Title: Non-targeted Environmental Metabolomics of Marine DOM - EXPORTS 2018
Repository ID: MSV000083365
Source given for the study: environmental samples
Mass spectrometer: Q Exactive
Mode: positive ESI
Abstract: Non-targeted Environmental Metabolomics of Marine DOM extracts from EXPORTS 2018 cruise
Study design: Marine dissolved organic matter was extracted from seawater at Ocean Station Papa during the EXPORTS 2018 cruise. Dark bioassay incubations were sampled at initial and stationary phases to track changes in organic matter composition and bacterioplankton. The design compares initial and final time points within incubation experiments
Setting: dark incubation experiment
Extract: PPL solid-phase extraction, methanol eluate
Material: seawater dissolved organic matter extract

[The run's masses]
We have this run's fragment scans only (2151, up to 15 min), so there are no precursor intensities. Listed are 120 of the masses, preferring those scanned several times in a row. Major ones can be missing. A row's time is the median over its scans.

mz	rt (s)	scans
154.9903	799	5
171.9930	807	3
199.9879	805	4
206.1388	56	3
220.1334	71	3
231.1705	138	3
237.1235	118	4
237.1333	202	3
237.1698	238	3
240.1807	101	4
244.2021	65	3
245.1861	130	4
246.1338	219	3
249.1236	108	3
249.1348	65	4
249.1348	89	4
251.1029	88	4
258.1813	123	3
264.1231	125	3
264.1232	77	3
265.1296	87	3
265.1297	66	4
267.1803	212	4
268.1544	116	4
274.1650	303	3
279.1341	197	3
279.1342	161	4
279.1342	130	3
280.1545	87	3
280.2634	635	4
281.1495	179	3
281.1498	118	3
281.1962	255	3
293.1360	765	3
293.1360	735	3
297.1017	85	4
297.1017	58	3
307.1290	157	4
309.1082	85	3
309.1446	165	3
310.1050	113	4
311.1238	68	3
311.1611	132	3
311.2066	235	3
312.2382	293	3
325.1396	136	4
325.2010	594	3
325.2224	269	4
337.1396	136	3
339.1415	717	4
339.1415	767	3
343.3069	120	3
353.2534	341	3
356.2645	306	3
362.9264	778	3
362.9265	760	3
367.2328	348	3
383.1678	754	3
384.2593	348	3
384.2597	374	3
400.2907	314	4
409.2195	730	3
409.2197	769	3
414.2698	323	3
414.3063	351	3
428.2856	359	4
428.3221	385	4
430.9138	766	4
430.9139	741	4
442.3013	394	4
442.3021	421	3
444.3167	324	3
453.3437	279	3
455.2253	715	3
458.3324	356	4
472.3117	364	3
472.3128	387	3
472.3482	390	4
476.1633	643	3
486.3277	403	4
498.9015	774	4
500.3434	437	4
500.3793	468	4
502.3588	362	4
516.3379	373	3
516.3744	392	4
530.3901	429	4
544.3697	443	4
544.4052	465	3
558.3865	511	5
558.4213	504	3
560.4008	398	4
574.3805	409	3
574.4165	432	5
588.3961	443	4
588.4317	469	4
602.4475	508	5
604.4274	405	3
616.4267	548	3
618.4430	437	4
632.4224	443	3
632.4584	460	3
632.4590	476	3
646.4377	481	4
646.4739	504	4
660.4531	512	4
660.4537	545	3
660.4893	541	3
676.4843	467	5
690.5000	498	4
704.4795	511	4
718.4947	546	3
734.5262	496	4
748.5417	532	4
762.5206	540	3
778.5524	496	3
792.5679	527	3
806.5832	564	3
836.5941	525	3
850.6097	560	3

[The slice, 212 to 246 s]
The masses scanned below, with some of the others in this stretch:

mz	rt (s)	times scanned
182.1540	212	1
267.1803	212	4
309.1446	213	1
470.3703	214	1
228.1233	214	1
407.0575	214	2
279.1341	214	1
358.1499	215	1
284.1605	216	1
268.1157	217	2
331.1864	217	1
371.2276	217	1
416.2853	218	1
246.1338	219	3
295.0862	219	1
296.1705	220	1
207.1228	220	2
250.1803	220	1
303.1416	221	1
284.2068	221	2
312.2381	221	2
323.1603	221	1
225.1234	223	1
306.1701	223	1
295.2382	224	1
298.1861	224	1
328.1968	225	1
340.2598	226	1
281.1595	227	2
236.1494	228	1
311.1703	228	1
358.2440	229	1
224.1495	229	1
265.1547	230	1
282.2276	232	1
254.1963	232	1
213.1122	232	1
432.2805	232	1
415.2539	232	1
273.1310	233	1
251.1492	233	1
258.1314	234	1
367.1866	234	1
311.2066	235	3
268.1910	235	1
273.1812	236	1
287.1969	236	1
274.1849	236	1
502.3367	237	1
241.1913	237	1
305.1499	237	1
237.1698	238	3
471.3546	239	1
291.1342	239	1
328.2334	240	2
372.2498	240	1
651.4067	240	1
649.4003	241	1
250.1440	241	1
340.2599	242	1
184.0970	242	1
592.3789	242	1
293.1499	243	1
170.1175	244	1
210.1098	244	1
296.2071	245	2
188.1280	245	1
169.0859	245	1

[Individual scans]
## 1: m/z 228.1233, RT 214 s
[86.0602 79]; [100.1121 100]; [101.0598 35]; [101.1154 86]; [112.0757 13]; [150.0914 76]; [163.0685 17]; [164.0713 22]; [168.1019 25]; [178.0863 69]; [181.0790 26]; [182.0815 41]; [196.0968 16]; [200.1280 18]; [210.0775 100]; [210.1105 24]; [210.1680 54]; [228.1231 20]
C11H18NO4+; most likely C11H17NO4 as [M+H]+. No structure assigned. Confidence 0.84.
Peak formulas, by exact mass: 228.1231 C11H18NO4+ precursor; 200.1280 C10H18NO3+ (loss of CO); 196.0968 C10H14NO3+ (loss of CH4O); 182.0815 C9H12NO3+ (loss of C2H6O); 178.0863 C10H12NO2+; 168.1019 C9H14NO2+ (loss of C2H4O2); 164.0713 C9H10NO2+; 150.0914 C9H12NO+ (loss of C2H6O3); 112.0757 C6H10NO+; 101.0598 C5H9O2+; 100.1121 C6H14N+; 86.0602 C4H8NO+

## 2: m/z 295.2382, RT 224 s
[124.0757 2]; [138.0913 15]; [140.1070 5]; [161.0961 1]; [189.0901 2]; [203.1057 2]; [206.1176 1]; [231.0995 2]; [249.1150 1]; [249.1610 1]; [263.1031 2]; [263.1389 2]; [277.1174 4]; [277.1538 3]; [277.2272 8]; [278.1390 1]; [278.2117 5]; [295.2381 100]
Ion formula probably C17H31N2O2+. Confidence 0.75.
Peak formulas, by exact mass: 295.2381 C17H31N2O2+ precursor; 278.2117 C17H28NO2+ (loss of NH3); 277.2272 C17H29N2O+ (loss of H2O); 161.0961 C11H13O+; 140.1070 C8H14NO+; 138.0913 C8H12NO+; 124.0757 C7H10NO+

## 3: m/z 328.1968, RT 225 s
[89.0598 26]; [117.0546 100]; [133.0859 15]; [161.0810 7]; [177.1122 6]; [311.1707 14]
[M+NH4]+ of C13H26O8, probably COC(=O)COCCOCCOCCOCCOCCO. Confidence 0.73. Class: Carboxylic acids and derivatives.
Peak formulas, by exact mass: 311.1707 C13H27O8+ (loss of NH3); 177.1122 C8H17O4+ (*CCOCCOCCOCCO); 161.0810 C7H13O4+; 133.0859 C6H13O3+ (*CCOCCOCCO); 117.0546 C5H9O3+; 89.0598 C4H9O2+ (*CCOCCO)
Structure candidates for C13H26O8 [M+NH4]+, most likely first: 0.73 COC(=O)COCCOCCOCCOCCOCCO; 0.27 something else

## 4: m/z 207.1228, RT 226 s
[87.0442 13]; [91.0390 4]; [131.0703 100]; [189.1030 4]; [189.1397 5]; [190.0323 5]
Ion formula probably C9H19O5+. Confidence 0.79.
Peak formulas, by exact mass: 131.0703 C6H11O3+ (loss of C3H8O2); 87.0442 C4H7O2+
Structure candidates for C9H18O5 [M+H]+, most likely first: 0.13 2-(2-hydroxypropoxy)propyl 2-hydroxypropanoate, CC(O)COC(C)COC(=O)C(C)O; 0.05 CC(O)COCC(C)OC(=O)C(C)O (in silico); 0.82 something else

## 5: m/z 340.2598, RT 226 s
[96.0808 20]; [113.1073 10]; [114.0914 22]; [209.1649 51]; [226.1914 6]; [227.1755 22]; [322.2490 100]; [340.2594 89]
[M+H]+ of C18H33N3O3, probably O=C1CCCCCNC(=O)CCCCCNC(=O)CCCCCN1. Confidence 0.75. Class: Lactams.
Peak formulas, by exact mass: 340.2594 C18H34N3O3+ precursor; 322.2490 C18H32N3O2+ (loss of H2O); 227.1755 C12H23N2O2+; 226.1914 C12H24N3O+; 209.1649 C12H21N2O+; 114.0914 C6H12NO+; 113.1073 C6H13N2+; 96.0808 C6H10N+
Structure candidates for C18H33N3O3 [M+H]+, most likely first: 0.75 O=C1CCCCCNC(=O)CCCCCNC(=O)CCCCCN1; 0.25 something else

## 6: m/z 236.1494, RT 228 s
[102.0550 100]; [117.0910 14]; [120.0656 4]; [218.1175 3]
Ion formula probably C10H22NO5+. Confidence 0.67. Class: Carboxylic acids and derivatives.
Peak formulas, by exact mass: 117.0910 C6H13O2+; 102.0550 C4H8NO2+

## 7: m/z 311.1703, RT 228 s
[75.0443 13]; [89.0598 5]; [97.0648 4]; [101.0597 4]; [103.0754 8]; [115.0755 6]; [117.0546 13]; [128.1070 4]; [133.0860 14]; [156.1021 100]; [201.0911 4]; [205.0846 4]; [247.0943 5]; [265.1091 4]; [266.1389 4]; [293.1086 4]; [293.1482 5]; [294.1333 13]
Appears at about the same time as scan 3, and together they fit one molecule, C13H26O8, as [M+NH4]+ there and [M+H]+ here. That would make the ion C13H27O8+.

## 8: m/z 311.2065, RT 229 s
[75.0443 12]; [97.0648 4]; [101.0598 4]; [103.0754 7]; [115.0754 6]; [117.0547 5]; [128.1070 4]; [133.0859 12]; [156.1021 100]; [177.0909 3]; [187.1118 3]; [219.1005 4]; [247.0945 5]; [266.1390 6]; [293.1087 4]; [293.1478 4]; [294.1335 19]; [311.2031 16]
The ion is C14H31O7+. This scan alone may not settle the call. Much of the strong signal is not assigned to this ion.

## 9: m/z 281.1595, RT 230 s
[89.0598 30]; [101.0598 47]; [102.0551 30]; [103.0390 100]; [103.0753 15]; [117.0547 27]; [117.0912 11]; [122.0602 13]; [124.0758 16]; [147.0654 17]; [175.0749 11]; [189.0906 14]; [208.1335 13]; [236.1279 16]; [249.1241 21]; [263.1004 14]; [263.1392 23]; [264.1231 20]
Fragments with one fitting formula: 147.0654 C6H11O4+, 124.0758 C7H10NO+, 122.0602 C7H8NO+, 117.0912 C6H13O2+, 117.0547 C5H9O3+, 103.0753 C5H11O2+, 103.0390 C4H7O3+, 102.0551 C4H8NO2+, 101.0598 C5H9O2+, 89.0598 C4H9O2+. Possible markers: 89.0598 (polyethylene glycol unit). Formula: undetermined. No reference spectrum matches.

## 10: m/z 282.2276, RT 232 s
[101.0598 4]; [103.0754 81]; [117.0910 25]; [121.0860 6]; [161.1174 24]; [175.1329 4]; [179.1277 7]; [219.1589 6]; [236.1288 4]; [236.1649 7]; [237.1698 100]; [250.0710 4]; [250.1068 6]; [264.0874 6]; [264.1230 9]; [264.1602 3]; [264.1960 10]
C13H32NO5+; most likely C13H28O5 as [M+NH4]+. No structure assigned. Confidence 0.74.
Peak formulas, by exact mass: 237.1698 C11H25O5+ (loss of C2H7N); 219.1589 C11H23O4+; 179.1277 C8H19O4+; 121.0860 C5H13O3+; 117.0910 C6H13O2+; 103.0754 C5H11O2+; 101.0598 C5H9O2+

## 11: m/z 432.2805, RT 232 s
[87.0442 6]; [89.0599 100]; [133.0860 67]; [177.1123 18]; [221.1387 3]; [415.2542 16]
[M+NH4]+ of C18H38O10, probably Nonaethylene glycol, OCCOCCOCCOCCOCCOCCOCCOCCOCCO. Confidence 0.88. Class: Organooxygen compounds.
Peak formulas, by exact mass: 415.2542 C18H39O10+ (loss of NH3); 177.1123 C8H17O4+ (*CCOCCOCCOCCO); 133.0860 C6H13O3+ (*CCOCCOCCO); 89.0599 C4H9O2+ (*CCOCCO); 87.0442 C4H7O2+
Structure candidates for C18H38O10 [M+NH4]+, most likely first: 0.88 Nonaethylene glycol, OCCOCCOCCOCCOCCOCCOCCOCCOCCO; 0.12 something else

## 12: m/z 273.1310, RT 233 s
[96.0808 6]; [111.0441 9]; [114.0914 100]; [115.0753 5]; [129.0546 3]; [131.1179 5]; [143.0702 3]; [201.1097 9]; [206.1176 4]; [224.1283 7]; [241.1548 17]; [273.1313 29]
The ion is C11H22NaO6+. Another ion of the same compound would help confirm this. Much of the strong signal is not assigned to this ion.

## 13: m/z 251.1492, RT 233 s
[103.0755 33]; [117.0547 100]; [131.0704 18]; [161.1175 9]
C11H23O6+; most likely C11H22O6 as [M+H]+. No structure assigned. Confidence 0.95.
Peak formulas, by exact mass: 161.1175 C8H17O3+ (loss of C3H6O3); 131.0704 C6H11O3+; 117.0547 C5H9O3+; 103.0755 C5H11O2+

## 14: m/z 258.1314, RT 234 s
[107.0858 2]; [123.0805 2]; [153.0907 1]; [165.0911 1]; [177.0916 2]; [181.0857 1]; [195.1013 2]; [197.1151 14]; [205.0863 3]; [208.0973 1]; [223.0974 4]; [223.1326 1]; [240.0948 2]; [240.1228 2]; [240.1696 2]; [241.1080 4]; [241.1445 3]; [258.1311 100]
Fragments with one fitting formula: 107.0858 C8H11+. Formula: undetermined. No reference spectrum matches.

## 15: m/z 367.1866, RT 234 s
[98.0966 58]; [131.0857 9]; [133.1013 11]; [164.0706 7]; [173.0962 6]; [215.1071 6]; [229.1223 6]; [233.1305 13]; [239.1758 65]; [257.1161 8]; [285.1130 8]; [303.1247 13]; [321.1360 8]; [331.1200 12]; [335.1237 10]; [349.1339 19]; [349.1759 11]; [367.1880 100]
Ion formula probably C18H27N2O6+. The call may need more than this one scan. Confidence 0.63.
Peak formulas, by exact mass: 367.1880 C18H27N2O6+ precursor; 349.1759 C18H25N2O5+ (loss of H2O); 285.1130 C17H17O4+; 239.1758 C13H23N2O2+; 229.1223 C15H17O2+; 215.1071 C14H15O2+; 173.0962 C12H13O+; 164.0706 C9H10NO2+; 133.1013 C10H13+; 131.0857 C10H11+; 98.0966 C6H12N+

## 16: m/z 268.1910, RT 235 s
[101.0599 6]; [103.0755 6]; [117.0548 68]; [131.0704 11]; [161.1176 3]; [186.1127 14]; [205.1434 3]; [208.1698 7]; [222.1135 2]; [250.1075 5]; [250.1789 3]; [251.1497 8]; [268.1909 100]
Ion formula probably C15H26NO3+. Confidence 0.84.
Peak formulas, by exact mass: 268.1909 C15H26NO3+ precursor; 208.1698 C13H22NO+ (loss of C2H4O2); 186.1127 C9H16NO3+ (loss of C6H10); 161.1176 C8H17O3+; 131.0704 C6H11O3+; 117.0548 C5H9O3+; 103.0755 C5H11O2+; 101.0599 C5H9O2+

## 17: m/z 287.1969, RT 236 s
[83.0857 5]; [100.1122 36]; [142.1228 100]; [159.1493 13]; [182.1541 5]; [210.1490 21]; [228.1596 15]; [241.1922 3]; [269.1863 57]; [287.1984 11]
C14H27N2O4+; most likely C14H26N2O4 as [M+H]+. No structure assigned. Confidence 0.96. Class: Fatty Acyls.
Peak formulas, by exact mass: 287.1984 C14H27N2O4+ precursor; 269.1863 C14H25N2O3+ (loss of H2O); 228.1596 C12H22NO3+ (loss of C2H5NO); 210.1490 C12H20NO2+ (loss of C2H7NO2); 182.1541 C11H20NO+; 159.1493 C8H19N2O+; 142.1228 C8H16NO+; 100.1122 C6H14N+; 83.0857 C6H11+
Structure candidates for C14H26N2O4 [M+H]+, most likely first: 0.17 CC(=O)NCCCCCCNC(=O)CCCCC(=O)O (in silico); 0.83 something else

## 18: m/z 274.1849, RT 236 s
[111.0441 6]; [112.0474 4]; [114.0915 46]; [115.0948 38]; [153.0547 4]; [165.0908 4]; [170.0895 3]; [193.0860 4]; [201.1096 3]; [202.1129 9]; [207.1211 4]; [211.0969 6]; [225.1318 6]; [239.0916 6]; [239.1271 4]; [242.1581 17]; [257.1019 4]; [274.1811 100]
Precursor loses CH4O to 242.1581. Fragments with one fitting formula: 114.0915 C6H12NO+. Formula: undetermined. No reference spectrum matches.

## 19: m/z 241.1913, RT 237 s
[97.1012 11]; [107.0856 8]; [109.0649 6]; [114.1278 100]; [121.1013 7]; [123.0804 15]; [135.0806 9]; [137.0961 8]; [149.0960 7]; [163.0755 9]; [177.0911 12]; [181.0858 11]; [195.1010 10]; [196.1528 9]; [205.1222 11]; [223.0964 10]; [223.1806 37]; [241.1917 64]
The ion is C13H25N2O2+. Confidence 0.97.
Peak formulas, by exact mass: 241.1917 C13H25N2O2+ precursor; 223.1806 C13H23N2O+ (loss of H2O); 149.0960 C10H13O+; 137.0961 C9H13O+; 123.0804 C8H11O+; 121.1013 C9H13+; 114.1278 C7H16N+; 109.0649 C7H9O+; 107.0856 C8H11+; 97.1012 C7H13+
Structure candidates for C13H24N2O2 [M+H]+, most likely first: 0.13 O=C1CCCCC(=O)NCCCCCCCN1 (in silico); 0.87 something else

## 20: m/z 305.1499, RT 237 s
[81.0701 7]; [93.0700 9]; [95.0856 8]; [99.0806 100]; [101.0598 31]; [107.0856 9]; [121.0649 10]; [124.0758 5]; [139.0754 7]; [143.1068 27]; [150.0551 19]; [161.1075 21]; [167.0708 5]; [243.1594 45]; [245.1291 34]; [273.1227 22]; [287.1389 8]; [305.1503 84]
Ion formula probably C16H21N2O4+. Confidence 0.75.
Peak formulas, by exact mass: 305.1503 C16H21N2O4+ precursor; 287.1389 C16H19N2O3+ (loss of H2O); 273.1227 C15H17N2O3+ (loss of CH4O); 245.1291 C14H17N2O2+ (loss of C2H4O2); 167.0708 C9H11O3+; 161.1075 C10H13N2+; 150.0551 C8H8NO2+; 143.1068 C8H15O2+; 139.0754 C8H11O2+; 124.0758 C7H10NO+; 121.0649 C8H9O+; 107.0856 C8H11+; 101.0598 C5H9O2+; 99.0806 C6H11O+; 95.0856 C7H11+; 93.0700 C7H9+; 81.0701 C6H9+

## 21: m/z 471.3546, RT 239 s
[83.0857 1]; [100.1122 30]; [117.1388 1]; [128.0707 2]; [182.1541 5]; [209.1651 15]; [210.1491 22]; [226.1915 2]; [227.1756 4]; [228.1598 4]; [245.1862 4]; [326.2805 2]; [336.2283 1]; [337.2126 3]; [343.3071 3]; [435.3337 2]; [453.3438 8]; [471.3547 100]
Tentatively NCCCCCCNC(=O)CCCCC(=O)NCCCCCCNC(=O)CCCCC(=O)O or a related isomer (C24H46N4O5, [M+H]+). Confidence 0.52.
Peak formulas, by exact mass: 471.3547 C24H47N4O5+ precursor; 453.3438 C24H45N4O4+ (loss of H2O); 435.3337 C24H43N4O3+ (loss of 2 H2O); 343.3071 C18H39N4O2+; 326.2805 C18H36N3O2+; 245.1862 C12H25N2O3+; 228.1598 C12H22NO3+; 227.1756 C12H23N2O2+; 226.1915 C12H24N3O+; 210.1491 C12H20NO2+; 209.1651 C12H21N2O+; 182.1541 C11H20NO+; 128.0707 C6H10NO2+; 117.1388 C6H17N2+; 100.1122 C6H14N+; 83.0857 C6H11+
Structure candidates for C24H46N4O5 [M+H]+, most likely first: 0.40 NCCCCCCNC(=O)CCCCC(=O)NCCCCCCNC(=O)CCCCC(=O)O; 0.60 something else

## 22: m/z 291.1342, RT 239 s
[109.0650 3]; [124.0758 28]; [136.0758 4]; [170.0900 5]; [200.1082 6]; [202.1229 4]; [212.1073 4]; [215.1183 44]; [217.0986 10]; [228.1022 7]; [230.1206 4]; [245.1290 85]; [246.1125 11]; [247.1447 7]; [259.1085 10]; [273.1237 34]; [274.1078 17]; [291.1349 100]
The ion is C15H19N2O4+. Confidence 1.00.
Peak formulas, by exact mass: 291.1349 C15H19N2O4+ precursor; 274.1078 C15H16NO4+ (loss of NH3); 273.1237 C15H17N2O3+ (loss of H2O); 259.1085 C14H15N2O3+ (loss of CH4O); 247.1447 C14H19N2O2+ (loss of CO2); 246.1125 C14H16NO3+ (loss of CH3NO); 245.1290 C14H17N2O2+ (loss of CH2O2); 228.1022 C14H14NO2+ (loss of CH5NO2); 215.1183 C13H15N2O+ (loss of C2H4O3); 212.1073 C14H14NO+ (loss of CH5NO3); 202.1229 C13H16NO+ (loss of C2H3NO3); 136.0758 C8H10NO+; 124.0758 C7H10NO+

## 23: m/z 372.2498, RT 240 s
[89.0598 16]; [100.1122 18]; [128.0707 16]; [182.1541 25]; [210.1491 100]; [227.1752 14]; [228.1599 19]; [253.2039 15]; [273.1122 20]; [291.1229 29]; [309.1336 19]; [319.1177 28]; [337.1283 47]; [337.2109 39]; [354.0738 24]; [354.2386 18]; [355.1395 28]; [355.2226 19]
The ion is C18H34N3O5+. This scan alone may not settle the call.

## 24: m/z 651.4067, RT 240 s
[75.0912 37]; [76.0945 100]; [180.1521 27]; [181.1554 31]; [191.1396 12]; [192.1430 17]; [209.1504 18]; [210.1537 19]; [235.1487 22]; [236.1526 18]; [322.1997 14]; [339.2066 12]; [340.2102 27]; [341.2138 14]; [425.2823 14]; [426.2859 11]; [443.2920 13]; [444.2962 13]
Formula: undetermined. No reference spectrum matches.

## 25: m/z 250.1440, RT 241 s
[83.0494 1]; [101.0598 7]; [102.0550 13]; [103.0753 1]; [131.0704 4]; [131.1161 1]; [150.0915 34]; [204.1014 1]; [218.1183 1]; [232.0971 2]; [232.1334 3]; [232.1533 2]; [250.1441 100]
The ion is C14H20NO3+. Confidence 1.00.
Peak formulas, by exact mass: 250.1441 C14H20NO3+ precursor; 232.1334 C14H18NO2+ (loss of H2O); 204.1014 C12H14NO2+ (loss of C2H6O); 150.0915 C9H12NO+; 131.0704 C6H11O3+; 103.0753 C5H11O2+; 102.0550 C4H8NO2+; 101.0598 C5H9O2+

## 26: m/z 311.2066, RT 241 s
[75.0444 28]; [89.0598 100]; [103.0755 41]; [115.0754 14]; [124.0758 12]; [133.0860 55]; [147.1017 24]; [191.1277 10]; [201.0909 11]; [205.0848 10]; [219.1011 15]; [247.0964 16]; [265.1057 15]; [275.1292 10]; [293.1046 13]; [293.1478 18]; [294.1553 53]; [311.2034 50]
Fragments with one fitting formula: 147.1017 C7H15O3+, 133.0860 C6H13O3+, 124.0758 C7H10NO+, 103.0755 C5H11O2+, 89.0598 C4H9O2+, 75.0444 C3H7O2+. Possible markers: 133.0860 (polyethylene glycol unit), 89.0598 (polyethylene glycol unit). Formula: undetermined. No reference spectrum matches.

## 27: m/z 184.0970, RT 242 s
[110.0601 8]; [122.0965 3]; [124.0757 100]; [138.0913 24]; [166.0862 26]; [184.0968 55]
C9H14NO3+; most likely C9H13NO3 as [M+H]+. No structure assigned. Confidence 0.91.
Peak formulas, by exact mass: 184.0968 C9H14NO3+ precursor; 166.0862 C9H12NO2+ (loss of H2O); 138.0913 C8H12NO+ (loss of CH2O2); 124.0757 C7H10NO+ (loss of C2H4O2); 110.0601 C6H8NO+ (loss of C3H6O2)
Structure candidates for C9H13NO3 [M+H]+, most likely first: 0.07 CC1(C)OC(=O)C2C(=O)NCCC21; 0.04 O=C(O)CC12CCCN1C(=O)CC2 (in silico); 0.89 something else

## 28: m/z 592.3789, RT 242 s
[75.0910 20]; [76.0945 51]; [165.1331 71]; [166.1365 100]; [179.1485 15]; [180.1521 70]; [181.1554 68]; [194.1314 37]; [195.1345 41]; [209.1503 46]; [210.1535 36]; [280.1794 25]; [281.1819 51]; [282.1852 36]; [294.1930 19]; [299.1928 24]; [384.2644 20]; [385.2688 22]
Formula: undetermined. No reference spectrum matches.

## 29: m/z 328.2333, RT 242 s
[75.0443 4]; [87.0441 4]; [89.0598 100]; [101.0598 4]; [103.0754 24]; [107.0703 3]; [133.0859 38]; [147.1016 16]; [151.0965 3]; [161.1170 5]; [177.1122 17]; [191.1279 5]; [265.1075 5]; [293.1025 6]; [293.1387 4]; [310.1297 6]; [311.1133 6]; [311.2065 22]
C14H34NO7+; most likely C14H30O7 as [M+NH4]+. No structure assigned. Confidence 0.98. Class: Organooxygen compounds.
Peak formulas, by exact mass: 311.2065 C14H31O7+ (loss of NH3); 177.1122 C8H17O4+; 161.1170 C8H17O3+; 147.1016 C7H15O3+; 133.0859 C6H13O3+; 103.0754 C5H11O2+; 89.0598 C4H9O2+; 87.0441 C4H7O2+; 75.0443 C3H7O2+
Structure candidates for C14H30O7 [M+NH4]+, most likely first: 0.10 OCCCOCCOCCOCCOCCOCCCO; 0.05 OCCCOCCCOCCOCCOCCOCCO (in silico); 0.04 CC(O)COC(C)COCCOCCOCCOCCO (in silico); 0.81 something else

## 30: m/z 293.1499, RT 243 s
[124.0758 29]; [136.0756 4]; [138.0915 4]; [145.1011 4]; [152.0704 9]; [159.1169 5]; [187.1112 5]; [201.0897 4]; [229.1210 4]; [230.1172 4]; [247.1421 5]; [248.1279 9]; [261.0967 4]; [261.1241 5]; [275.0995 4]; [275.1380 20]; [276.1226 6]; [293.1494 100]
C15H21N2O4+; most likely C15H20N2O4 as [M+H]+. No structure assigned. Confidence 0.85.
Peak formulas, by exact mass: 293.1494 C15H21N2O4+ precursor; 276.1226 C15H18NO4+ (loss of NH3); 261.1241 C14H17N2O3+ (loss of CH4O); 248.1279 C14H18NO3+ (loss of CH3NO); 230.1172 C14H16NO2+ (loss of CH5NO2); 187.1112 C13H15O+; 159.1169 C12H15+; 152.0704 C8H10NO2+; 145.1011 C11H13+; 138.0915 C8H12NO+; 136.0756 C8H10NO+; 124.0758 C7H10NO+

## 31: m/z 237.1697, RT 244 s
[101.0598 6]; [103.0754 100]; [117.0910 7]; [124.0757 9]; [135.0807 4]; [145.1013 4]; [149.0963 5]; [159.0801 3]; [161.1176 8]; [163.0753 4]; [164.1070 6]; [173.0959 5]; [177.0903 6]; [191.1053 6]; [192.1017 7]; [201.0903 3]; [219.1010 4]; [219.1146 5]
C11H25O5+; most likely C11H24O5 as [M+H]+. No structure assigned. Confidence 0.98. Class: Organooxygen compounds.
Peak formulas, by exact mass: 161.1176 C8H17O3+ (loss of C3H8O2); 149.0963 C10H13O+; 117.0910 C6H13O2+; 103.0754 C5H11O2+; 101.0598 C5H9O2+

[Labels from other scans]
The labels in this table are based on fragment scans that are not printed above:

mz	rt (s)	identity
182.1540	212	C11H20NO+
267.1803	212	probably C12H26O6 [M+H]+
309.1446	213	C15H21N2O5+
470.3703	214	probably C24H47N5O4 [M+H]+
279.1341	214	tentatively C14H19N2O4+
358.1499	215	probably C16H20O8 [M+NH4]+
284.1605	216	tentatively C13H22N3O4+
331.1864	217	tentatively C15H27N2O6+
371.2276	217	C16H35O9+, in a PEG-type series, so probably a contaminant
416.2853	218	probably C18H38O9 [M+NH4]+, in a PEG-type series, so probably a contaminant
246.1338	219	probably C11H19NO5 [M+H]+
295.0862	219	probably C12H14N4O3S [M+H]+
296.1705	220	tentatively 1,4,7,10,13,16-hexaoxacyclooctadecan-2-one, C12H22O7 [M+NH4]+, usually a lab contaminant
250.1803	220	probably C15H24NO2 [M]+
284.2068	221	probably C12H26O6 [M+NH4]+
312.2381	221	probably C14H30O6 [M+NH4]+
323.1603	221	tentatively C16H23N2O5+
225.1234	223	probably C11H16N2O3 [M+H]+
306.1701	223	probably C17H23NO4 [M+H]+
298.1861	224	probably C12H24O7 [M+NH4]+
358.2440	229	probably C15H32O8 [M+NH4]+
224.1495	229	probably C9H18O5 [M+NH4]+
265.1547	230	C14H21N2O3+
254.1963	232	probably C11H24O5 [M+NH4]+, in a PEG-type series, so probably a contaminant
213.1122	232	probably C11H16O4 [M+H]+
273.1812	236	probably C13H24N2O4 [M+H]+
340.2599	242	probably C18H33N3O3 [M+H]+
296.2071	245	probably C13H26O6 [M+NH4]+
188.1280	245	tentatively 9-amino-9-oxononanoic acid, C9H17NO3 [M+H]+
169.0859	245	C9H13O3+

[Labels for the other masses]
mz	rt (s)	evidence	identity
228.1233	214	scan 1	probably C11H17NO4 [M+H]+
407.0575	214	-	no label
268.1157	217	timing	probably [M+Na]+ of the molecule that gives 246.1338 (C11H19NO5)
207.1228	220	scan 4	tentatively C9H19O5+
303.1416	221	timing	probably [M+Na]+ of the molecule that gives 298.1861 (C12H24O7)
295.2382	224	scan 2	tentatively C17H31N2O2+
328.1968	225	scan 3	likely COC(=O)COCCOCCOCCOCCOCCO, C13H26O8 [M+NH4]+, usually a lab contaminant
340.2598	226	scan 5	likely O=C1CCCCCNC(=O)CCCCCNC(=O)CCCCCN1, C18H33N3O3 [M+H]+, usually a lab contaminant
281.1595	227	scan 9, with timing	probably [M+H]+ of the molecule that gives 298.1861 (C12H24O7)
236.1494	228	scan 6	tentatively C10H22NO5+
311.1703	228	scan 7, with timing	probably [M+H]+ of the molecule that gives 328.1968 (likely COC(=O)COCCOCCOCCOCCOCCO), usually a lab contaminant
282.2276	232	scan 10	probably C13H28O5 [M+NH4]+
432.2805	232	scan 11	likely Nonaethylene glycol, C18H38O10 [M+NH4]+, usually a lab contaminant
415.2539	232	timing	probably [M+H]+ of the molecule that gives 432.2805 (likely Nonaethylene glycol), usually a lab contaminant
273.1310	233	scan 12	probably C11H22NaO6+ (the spectrum may be mixed)
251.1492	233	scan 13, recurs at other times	probably C11H22O6 [M+H]+ (perhaps background, or a peak's tail)
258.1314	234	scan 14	no label
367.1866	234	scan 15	tentatively C18H27N2O6+
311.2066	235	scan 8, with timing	probably [M+H]+ of the molecule that gives 328.2334 (C14H30O7)
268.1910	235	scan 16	tentatively C15H26NO3+
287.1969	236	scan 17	probably C14H26N2O4 [M+H]+
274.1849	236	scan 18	no label
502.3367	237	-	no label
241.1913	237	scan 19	C13H25N2O2+
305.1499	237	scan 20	tentatively C16H21N2O4+
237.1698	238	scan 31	probably C11H24O5 [M+H]+
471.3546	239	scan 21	tentatively NCCCCCCNC(=O)CCCCC(=O)NCCCCCCNC(=O)CCCCC(=O)O or an isomer, C24H46N4O5 [M+H]+, usually a lab contaminant
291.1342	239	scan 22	C15H19N2O4+
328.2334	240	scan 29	probably C14H30O7 [M+NH4]+
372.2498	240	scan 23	probably C18H34N3O5+
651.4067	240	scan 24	no label
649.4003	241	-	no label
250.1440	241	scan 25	C14H20NO3+
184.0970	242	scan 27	probably C9H13NO3 [M+H]+
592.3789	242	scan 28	no label
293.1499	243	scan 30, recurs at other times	probably C15H20N2O4 [M+H]+ (perhaps background, or a peak's tail)
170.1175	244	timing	probably [M+H-H2O]+ of the molecule that gives 188.1280 (tentatively 9-amino-9-oxononanoic acid)
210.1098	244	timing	probably [M+Na]+ of the molecule that gives 188.1280 (tentatively 9-amino-9-oxononanoic acid)

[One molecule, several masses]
- At 219 s, 2 masses probably come from one molecule, C11H19NO5: 246.1338 [M+H]+ and 268.1157 [M+Na]+.
- At 224 s, 3 masses probably come from one molecule, C12H24O7: 298.1861 [M+NH4]+, 281.1595 [M+H]+ and 303.1416 [M+Na]+.
- At 225 s, 2 masses probably come from one molecule, likely COC(=O)COCCOCCOCCOCCOCCO (C13H26O8), usually a lab contaminant: 328.1968 [M+NH4]+ and 311.1703 [M+H]+.
- At 232 s, 2 masses probably come from one molecule, likely Nonaethylene glycol (C18H38O10), usually a lab contaminant: 432.2805 [M+NH4]+ and 415.2539 [M+H]+.
- At 240 s, 2 masses probably come from one molecule, C14H30O7: 328.2334 [M+NH4]+ and 311.2066 [M+H]+.
- At 245 s, 3 masses probably come from one molecule, tentatively 9-amino-9-oxononanoic acid (C9H17NO3): 188.1280 [M+H]+, 210.1098 [M+Na]+ and 170.1175 [M+H-H2O]+.